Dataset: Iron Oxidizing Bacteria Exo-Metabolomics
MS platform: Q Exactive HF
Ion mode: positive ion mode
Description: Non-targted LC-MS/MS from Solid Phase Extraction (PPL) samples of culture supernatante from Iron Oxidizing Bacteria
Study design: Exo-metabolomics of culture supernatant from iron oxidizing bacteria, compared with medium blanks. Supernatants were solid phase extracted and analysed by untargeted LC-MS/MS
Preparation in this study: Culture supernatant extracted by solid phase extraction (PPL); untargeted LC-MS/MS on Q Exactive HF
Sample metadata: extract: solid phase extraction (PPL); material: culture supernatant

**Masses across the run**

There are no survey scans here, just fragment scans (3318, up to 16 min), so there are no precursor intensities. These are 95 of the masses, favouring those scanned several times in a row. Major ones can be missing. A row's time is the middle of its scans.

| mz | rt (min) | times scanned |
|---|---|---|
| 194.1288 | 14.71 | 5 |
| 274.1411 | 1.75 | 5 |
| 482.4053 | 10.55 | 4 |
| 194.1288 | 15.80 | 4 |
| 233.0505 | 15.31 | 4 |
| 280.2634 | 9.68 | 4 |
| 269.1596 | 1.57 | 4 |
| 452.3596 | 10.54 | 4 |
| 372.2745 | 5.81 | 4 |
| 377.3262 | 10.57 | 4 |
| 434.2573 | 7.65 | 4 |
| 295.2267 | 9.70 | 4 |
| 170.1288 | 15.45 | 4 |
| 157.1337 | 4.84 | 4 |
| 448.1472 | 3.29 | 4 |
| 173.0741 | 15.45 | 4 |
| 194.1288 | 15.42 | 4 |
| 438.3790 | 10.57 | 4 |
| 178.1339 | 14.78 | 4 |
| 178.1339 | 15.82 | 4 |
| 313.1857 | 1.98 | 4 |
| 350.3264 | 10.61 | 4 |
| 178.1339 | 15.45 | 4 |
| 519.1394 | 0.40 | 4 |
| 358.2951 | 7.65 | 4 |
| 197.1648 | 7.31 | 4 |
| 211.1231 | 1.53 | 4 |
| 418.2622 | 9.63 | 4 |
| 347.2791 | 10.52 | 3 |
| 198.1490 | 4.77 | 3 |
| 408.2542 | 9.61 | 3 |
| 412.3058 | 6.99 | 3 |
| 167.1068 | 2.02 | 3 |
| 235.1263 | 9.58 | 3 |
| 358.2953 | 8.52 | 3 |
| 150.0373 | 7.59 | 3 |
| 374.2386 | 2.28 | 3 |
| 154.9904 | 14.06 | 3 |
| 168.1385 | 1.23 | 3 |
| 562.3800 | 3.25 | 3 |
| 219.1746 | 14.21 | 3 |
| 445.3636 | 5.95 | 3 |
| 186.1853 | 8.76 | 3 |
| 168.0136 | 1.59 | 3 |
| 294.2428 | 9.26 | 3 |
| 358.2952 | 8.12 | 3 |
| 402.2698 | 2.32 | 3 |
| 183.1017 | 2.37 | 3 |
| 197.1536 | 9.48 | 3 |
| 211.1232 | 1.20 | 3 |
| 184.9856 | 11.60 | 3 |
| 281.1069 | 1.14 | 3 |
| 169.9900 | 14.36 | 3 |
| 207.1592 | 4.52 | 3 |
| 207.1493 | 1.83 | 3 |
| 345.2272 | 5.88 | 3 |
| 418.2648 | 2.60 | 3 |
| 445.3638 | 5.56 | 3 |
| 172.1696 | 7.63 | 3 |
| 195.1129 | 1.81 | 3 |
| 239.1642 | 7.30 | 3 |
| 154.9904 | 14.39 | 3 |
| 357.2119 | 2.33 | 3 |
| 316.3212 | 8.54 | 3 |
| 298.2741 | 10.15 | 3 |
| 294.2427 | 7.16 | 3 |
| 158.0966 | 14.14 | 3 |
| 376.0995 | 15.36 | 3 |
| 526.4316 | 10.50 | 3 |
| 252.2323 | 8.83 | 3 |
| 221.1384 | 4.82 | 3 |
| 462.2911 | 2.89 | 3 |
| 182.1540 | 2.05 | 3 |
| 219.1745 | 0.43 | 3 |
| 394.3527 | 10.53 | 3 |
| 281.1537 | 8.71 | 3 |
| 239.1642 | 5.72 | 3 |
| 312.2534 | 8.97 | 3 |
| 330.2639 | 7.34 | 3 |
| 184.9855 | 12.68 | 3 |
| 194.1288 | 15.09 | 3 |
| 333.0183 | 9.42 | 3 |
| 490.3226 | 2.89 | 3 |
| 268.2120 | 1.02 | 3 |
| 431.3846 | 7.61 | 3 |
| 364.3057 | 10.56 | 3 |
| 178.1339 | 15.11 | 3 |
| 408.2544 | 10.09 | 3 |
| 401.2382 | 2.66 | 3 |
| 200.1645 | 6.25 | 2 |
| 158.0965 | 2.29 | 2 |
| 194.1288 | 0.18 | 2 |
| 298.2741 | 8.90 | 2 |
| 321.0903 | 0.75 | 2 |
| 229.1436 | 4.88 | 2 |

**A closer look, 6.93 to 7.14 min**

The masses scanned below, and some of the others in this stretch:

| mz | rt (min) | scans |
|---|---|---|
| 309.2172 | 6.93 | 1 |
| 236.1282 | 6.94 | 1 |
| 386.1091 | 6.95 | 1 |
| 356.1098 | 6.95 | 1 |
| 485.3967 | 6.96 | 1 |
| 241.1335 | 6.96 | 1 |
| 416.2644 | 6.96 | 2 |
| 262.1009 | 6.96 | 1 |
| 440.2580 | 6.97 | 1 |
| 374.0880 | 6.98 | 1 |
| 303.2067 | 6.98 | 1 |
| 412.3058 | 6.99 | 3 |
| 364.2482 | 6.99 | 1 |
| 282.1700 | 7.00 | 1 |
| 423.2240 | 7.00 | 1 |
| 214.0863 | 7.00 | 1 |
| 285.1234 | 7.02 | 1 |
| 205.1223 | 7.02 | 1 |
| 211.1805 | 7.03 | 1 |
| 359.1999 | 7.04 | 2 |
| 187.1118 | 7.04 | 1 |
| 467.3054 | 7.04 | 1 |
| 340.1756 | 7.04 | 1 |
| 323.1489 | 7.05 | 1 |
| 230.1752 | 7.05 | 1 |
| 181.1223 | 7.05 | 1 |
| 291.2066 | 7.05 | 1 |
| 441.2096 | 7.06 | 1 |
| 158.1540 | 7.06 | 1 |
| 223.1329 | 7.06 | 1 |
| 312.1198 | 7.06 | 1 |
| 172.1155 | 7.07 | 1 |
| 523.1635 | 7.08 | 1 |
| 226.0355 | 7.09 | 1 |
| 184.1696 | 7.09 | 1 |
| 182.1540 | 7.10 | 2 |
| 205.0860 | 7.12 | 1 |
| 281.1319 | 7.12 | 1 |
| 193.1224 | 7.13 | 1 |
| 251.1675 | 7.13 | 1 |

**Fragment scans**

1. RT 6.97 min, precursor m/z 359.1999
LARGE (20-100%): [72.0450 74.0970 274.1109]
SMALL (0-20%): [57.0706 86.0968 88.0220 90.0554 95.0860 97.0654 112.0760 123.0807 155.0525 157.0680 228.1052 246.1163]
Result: C17H31N2O4S+; most likely C17H30N2O4S as [M+H]+. No structure assigned.
Peaks:
  72.0450 C3H6NO+
  74.0970 C4H12N+
  88.0220 C3H6NS+
  90.0554 C3H8NO2+
  95.0860 C7H11+
  155.0525 C8H11OS+
  157.0680 C8H13OS+
  228.1052 C11H18NO2S+
  246.1163 C11H20NO3S+
  274.1109 C12H20NO4S+ (loss of C5H11N)

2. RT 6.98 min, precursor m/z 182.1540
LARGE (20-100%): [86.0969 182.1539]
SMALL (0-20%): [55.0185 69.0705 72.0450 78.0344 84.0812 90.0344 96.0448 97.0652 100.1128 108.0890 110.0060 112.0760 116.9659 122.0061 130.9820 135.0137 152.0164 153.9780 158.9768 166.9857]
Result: C11H20NO+; most likely C11H19NO as [M+H]+. No structure assigned.
Chance of each structure for C11H19NO [M+H]+:
  1-piperidin-1-ylhex-2-en-1-one, CCCC=CC(=O)N1CCCCC1 (in silico), p=0.12
  other, p=0.88
Peaks:
  55.0185 C3H3O+
  69.0705 C5H9+
  72.0450 C3H6NO+
  86.0969 C5H12N+ (loss of C6H8O)
  97.0652 C6H9O+ (loss of C5H11N)
  112.0760 C6H10NO+ (loss of C5H10)
  182.1539 precursor

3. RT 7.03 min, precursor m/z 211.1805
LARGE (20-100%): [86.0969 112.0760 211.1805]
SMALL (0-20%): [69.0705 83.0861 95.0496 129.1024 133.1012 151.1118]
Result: Ion formula C12H23N2O+; adduct and structure open.
Peaks:
  69.0705 C5H9+
  86.0969 C5H12N+
  112.0760 C6H10NO+ (loss of C6H13N)
  129.1024 C6H13N2O+ (loss of C6H10)
  133.1012 C10H13+
  211.1805 precursor

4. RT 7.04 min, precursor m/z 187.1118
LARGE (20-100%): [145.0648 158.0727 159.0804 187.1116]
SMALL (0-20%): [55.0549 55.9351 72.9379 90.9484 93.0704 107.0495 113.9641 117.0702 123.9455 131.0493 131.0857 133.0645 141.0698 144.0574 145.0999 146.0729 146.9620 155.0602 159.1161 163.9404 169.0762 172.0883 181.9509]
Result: Ion formula C13H15O+; adduct and structure open.
Peaks:
  107.0495 C7H7O+ (loss of C6H8)
  117.0702 C9H9+ (loss of C4H6O)
  131.0493 C9H7O+ (loss of C4H8)
  131.0857 C10H11+ (loss of C3H4O)
  145.0648 C10H9O+ (loss of C3H6)
  158.0727 C11H10O+•
  159.0804 C11H11O+ (loss of C2H4)
  172.0883 C12H12O+•
  187.1116 precursor

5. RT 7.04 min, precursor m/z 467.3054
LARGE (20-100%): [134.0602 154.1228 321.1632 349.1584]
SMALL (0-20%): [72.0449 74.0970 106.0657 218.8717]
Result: By mass alone: 154.1228 C9H16NO+, 134.0602 C8H8NO+, 74.0970 C4H12N+, 72.0449 C3H6NO+. Candidate ion formulas, none certain: C24H43N4O3S+ 0.35. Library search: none.

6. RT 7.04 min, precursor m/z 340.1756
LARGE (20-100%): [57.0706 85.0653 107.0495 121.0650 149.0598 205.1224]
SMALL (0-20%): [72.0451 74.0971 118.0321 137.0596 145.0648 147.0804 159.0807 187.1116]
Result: Ion formula C17H26NO6+; adduct and structure open.
Peaks:
  57.0706 C4H9+
  72.0451 C3H6NO+
  74.0971 C4H12N+
  85.0653 C5H9O+
  107.0495 C7H7O+
  121.0650 C8H9O+
  137.0596 C8H9O2+
  145.0648 C10H9O+
  149.0598 C9H9O2+
  187.1116 C13H15O+
  205.1224 C13H17O2+

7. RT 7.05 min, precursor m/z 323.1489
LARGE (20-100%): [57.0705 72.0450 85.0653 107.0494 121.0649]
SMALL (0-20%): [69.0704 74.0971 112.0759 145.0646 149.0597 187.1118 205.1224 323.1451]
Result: C17H23O6+; most likely C17H22O6 as [M+H]+. No structure assigned.
Peaks:
  57.0705 C4H9+
  85.0653 C5H9O+
  107.0494 C7H7O+
  121.0649 C8H9O+
  145.0646 C10H9O+
  149.0597 C9H9O2+
  205.1224 C13H17O2+

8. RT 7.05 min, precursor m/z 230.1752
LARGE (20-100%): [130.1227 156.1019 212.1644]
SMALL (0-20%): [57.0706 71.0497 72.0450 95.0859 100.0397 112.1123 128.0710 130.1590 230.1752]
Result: Level 3: C12H23NO3 | [M+H]+ | Icaridin or isomer | CCC(C)OC(=O)N1CCCCC1CCO. (Piperidines).
Peaks:
  71.0497 C4H7O+
  95.0859 C7H11+
  112.1123 C7H14N+
  128.0710 C6H10NO2+
  130.1227 C7H16NO+
  156.1019 C8H14NO2+ (loss of C4H10O)
  230.1752 precursor

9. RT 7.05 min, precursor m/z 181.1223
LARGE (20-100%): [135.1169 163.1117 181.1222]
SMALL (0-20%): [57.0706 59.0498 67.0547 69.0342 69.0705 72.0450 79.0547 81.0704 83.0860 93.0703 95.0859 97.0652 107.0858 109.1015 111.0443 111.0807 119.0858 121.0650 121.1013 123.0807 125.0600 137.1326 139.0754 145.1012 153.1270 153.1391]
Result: [M+H]+ of Dihydroactinidiolide (C11H16O2); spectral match. C1(C)(C)CCCC2(C)OC(=O)C=C12. Compound class: Benzofurans.
Peaks:
  57.0706 C4H9+
  59.0498 C3H7O+
  67.0547 C5H7+
  69.0342 C4H5O+
  69.0705 C5H9+
  79.0547 C6H7+
  81.0704 C6H9+
  83.0860 C6H11+ (loss of C5H6O2)
  93.0703 C7H9+ (loss of C4H8O2)
  95.0859 C7H11+ (loss of C4H6O2)
  97.0652 C6H9O+ (loss of C5H8O)
  107.0858 C8H11+ (loss of C3H6O2)
  109.1015 C8H13+ (loss of C3H4O2)
  111.0443 C6H7O2+ (loss of C5H10)
  119.0858 C9H11+ (loss of C2H6O2)
  121.0650 C8H9O+ (loss of C3H8O)
  121.1013 C9H13+ (loss of C2H4O2)
  123.0807 C8H11O+ (loss of C3H6O)
  125.0600 C7H9O2+ (loss of C4H8)
  135.1169 C10H15+ (loss of CH2O2)
  137.1326 C10H17+ (loss of CO2)
  139.0754 C8H11O2+ (loss of C3H6)
  145.1012 C11H13+ (loss of 2 H2O)
  153.1270 C10H17O+ (loss of CO)
  163.1117 C11H15O+ (loss of H2O)
  181.1222 precursor

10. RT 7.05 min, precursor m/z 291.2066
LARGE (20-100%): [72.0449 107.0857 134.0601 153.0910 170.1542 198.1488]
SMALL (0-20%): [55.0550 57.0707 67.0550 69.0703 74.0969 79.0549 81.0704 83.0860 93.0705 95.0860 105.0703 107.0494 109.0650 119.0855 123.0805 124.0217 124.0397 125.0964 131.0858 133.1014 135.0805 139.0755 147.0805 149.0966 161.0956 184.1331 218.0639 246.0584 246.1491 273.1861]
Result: By mass alone: 170.1542 C10H20NO+, 149.0966 C10H13O+, 147.0805 C10H11O+, 135.0805 C9H11O+, 134.0601 C8H8NO+, 133.1014 C10H13+, 131.0858 C10H11+, 125.0964 C8H13O+, 124.0397 C6H6NO2+, 123.0805 C8H11O+, 119.0855 C9H11+, 109.0650 C7H9O+, 107.0857 C8H11+, 107.0494 C7H7O+, 105.0703 C8H9+, 95.0860 C7H11+, 93.0705 C7H9+, 83.0860 C6H11+, 81.0704 C6H9+, 79.0549 C6H7+, 74.0969 C4H12N+, 72.0449 C3H6NO+, 69.0703 C5H9+. Formula: undetermined. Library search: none.

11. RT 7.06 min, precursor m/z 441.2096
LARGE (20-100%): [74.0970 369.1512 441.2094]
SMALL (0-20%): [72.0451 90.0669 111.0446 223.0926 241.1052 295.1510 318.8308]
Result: By mass alone: 111.0446 C6H7O2+, 74.0970 C4H12N+, 72.0451 C3H6NO+. Formula: undetermined. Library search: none.

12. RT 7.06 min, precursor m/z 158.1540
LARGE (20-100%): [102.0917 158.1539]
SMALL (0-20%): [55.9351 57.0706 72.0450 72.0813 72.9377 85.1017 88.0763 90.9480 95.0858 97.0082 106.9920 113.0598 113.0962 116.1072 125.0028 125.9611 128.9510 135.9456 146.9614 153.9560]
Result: C9H20NO+; most likely C9H19NO as [M+H]+. No structure assigned.
Chance of each structure for C9H19NO [M+H]+:
  3-methyl-N-(2-methylpropyl)butanamide, CC(C)CNC(=O)CC(C)C, p=0.06
  N-(2-methylpropyl)pentanamide, CCCCC(=O)NCC(C)C, p=0.06
  N,N-dibutylformamide, CCCCN(C=O)CCCC, p=0.05
  other, p=0.83
Peaks:
  57.0706 C4H9+
  72.0450 C3H6NO+ (loss of C6H14)
  72.0813 C4H10N+ (loss of C5H10O)
  85.1017 C6H13+ (loss of C3H7NO)
  102.0917 C5H12NO+ (loss of C4H8)
  116.1072 C6H14NO+ (loss of C3H6)
  158.1539 precursor

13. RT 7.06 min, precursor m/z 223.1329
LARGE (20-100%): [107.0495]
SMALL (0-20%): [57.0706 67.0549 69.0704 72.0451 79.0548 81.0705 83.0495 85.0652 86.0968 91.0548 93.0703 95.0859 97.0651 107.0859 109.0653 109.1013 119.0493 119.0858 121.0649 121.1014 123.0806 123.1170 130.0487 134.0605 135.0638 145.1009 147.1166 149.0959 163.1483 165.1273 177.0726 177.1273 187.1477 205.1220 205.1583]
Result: C13H19O3+; most likely C13H18O3 as [M+H]+. No structure assigned.
Chance of each structure for C13H18O3 [M+H]+:
  4-(R)-hydroxysattabacin, CC(C)CC(=O)C(O)Cc1ccc(O)cc1, p=0.15
  other, p=0.85
Peaks:
  57.0706 C4H9+
  67.0549 C5H7+
  69.0704 C5H9+
  79.0548 C6H7+
  81.0705 C6H9+
  85.0652 C5H9O+
  91.0548 C7H7+
  93.0703 C7H9+
  95.0859 C7H11+
  97.0651 C6H9O+
  107.0495 C7H7O+
  107.0859 C8H11+
  109.1013 C8H13+
  119.0493 C8H7O+
  119.0858 C9H11+
  121.0649 C8H9O+
  121.1014 C9H13+
  123.1170 C9H15+
  145.1009 C11H13+ (loss of C2H6O3)
  147.1166 C11H15+ (loss of C2H4O3)
  149.0959 C10H13O+ (loss of C3H6O2)
  165.1273 C11H17O+ (loss of C2H2O2)
  177.1273 C12H17O+ (loss of CH2O2)
  205.1220 C13H17O2+ (loss of H2O)

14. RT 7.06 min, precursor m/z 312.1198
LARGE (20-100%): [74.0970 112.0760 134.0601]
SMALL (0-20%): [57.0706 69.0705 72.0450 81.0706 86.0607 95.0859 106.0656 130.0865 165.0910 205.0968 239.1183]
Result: By mass alone: 134.0601 C8H8NO+, 130.0865 C6H12NO2+, 112.0760 C6H10NO+, 74.0970 C4H12N+, 72.0450 C3H6NO+, 69.0705 C5H9+. Formula: undetermined. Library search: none.

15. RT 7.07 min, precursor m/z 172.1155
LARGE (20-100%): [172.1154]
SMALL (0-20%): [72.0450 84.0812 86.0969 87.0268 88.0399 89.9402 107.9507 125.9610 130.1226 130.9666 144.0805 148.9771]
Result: Best ion formula, uncertain: C9H18NS+.
Peaks:
  84.0812 C5H10N+ (loss of C4H8S)
  86.0969 C5H12N+ (loss of C4H6S)
  87.0268 C4H7S+ (loss of C5H11N)
  172.1154 precursor

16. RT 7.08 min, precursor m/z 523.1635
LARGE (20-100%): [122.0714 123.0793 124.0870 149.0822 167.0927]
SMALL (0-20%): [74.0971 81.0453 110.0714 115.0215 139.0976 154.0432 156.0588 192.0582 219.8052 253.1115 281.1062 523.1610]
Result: By mass alone: 149.0822 C7H9N4+, 124.0870 C6H10N3+, 122.0714 C6H8N3+, 110.0714 C5H8N3+, 81.0453 C4H5N2+, 74.0971 C4H12N+. Commonly read as 110.0714 (histidine immonium), though other structures fit. Formula: undetermined. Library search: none.

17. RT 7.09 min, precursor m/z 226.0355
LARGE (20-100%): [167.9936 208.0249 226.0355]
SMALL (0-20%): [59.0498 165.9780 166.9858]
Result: [M+H]+ of C10H11NOS2; best candidate, uncertain: 1-(1,3-benzothiazol-2-ylsulfanyl)propan-2-ol, CC(O)CSc1nc2ccccc2s1. Class: Benzothiazoles.
Chance of each structure for C10H11NOS2 [M+H]+:
  1-(1,3-benzothiazol-2-ylsulfanyl)propan-2-ol, CC(O)CSc1nc2ccccc2s1, p=0.50
  3-(1,3-benzothiazol-2-ylsulfanyl)propan-1-ol, OCCCSc1nc2ccccc2s1, p=0.06
  other, p=0.44
Peaks:
  59.0498 C3H7O+
  165.9780 C7H4NS2+ (loss of C3H8O)
  166.9858 C7H5NS2+•
  167.9936 C7H6NS2+ (loss of C3H6O)
  208.0249 C10H10NS2+ (loss of H2O)
  226.0355 precursor

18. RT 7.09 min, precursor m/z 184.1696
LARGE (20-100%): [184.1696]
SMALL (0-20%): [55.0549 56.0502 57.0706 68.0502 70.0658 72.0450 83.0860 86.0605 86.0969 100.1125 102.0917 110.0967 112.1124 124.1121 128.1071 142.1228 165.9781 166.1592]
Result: Ion formula C11H22NO+; adduct and structure open.
Peaks:
  55.0549 C4H7+
  56.0502 C3H6N+
  57.0706 C4H9+
  68.0502 C4H6N+
  70.0658 C4H8N+
  72.0450 C3H6NO+
  83.0860 C6H11+
  86.0969 C5H12N+ (loss of C6H10O)
  100.1125 C6H14N+ (loss of C5H8O)
  102.0917 C5H12NO+ (loss of C6H10)
  110.0967 C7H12N+ (loss of C4H10O)
  112.1124 C7H14N+ (loss of C4H8O)
  124.1121 C8H14N+ (loss of C3H8O)
  128.1071 C7H14NO+ (loss of C4H8)
  142.1228 C8H16NO+ (loss of C3H6)
  166.1592 C11H20N+ (loss of H2O)
  184.1696 precursor

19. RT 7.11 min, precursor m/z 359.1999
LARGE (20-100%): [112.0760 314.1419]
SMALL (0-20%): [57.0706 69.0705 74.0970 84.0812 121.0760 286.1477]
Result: Best ion formula, uncertain: C17H31N2O4S+.
Peaks:
  69.0705 C5H9+
  74.0970 C4H12N+
  112.0760 C6H10NO+

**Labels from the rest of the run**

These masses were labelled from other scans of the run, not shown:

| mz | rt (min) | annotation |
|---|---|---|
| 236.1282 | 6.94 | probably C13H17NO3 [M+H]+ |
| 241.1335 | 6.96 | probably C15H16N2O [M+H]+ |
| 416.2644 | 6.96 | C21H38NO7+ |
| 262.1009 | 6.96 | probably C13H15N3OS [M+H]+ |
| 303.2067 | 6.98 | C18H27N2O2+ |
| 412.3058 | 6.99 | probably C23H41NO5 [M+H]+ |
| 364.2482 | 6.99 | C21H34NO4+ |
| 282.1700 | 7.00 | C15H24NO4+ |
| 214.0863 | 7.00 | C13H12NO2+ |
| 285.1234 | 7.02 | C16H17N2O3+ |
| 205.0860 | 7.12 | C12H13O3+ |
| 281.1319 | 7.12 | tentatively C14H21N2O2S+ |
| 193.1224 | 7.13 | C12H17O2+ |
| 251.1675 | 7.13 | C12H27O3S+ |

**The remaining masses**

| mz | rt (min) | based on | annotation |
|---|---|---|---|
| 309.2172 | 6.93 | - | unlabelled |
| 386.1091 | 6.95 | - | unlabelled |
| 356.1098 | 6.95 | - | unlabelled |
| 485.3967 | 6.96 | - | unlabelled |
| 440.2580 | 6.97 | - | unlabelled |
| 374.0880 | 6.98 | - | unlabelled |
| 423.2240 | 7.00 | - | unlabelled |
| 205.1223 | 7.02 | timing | probably [M+H-H2O]+ of the molecule that gives 223.1329 (C13H18O3) |
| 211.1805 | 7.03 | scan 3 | C12H23N2O+ |
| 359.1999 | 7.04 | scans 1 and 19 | probably C17H30N2O4S [M+H]+ |
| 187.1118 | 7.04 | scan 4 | C13H15O+ |
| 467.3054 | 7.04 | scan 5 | unlabelled |
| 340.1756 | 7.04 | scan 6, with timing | probably [M+NH4]+ of the molecule that gives 323.1489 (C17H22O6) |
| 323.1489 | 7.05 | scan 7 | probably C17H22O6 [M+H]+ |
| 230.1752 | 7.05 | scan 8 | tentatively Icaridin or an isomer, C12H23NO3 [M+H]+ |
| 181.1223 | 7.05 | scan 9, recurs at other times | putatively Dihydroactinidiolide, C11H16O2 [M+H]+ (perhaps background, or a peak's tail) |
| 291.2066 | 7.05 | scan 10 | unlabelled |
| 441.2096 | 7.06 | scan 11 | unlabelled |
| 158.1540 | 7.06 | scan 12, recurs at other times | probably C9H19NO [M+H]+ (perhaps background, or a peak's tail) |
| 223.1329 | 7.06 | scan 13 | probably C13H18O3 [M+H]+ |
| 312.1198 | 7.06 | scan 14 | unlabelled |
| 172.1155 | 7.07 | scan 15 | tentatively C9H18NS+ |
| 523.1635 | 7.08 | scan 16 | unlabelled |
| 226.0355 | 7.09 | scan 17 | tentatively 1-(1,3-benzothiazol-2-ylsulfanyl)propan-2-ol, C10H11NOS2 [M+H]+ |
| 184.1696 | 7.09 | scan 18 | C11H22NO+ |
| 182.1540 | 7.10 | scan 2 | probably C11H19NO [M+H]+ |

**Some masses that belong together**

- At 7.05 min, 2 masses probably come from one molecule, C17H22O6: 323.1489 [M+H]+ and 340.1756 [M+NH4]+.
- At 7.06 min, 2 masses probably come from one molecule, C13H18O3: 223.1329 [M+H]+ and 205.1223 [M+H-H2O]+.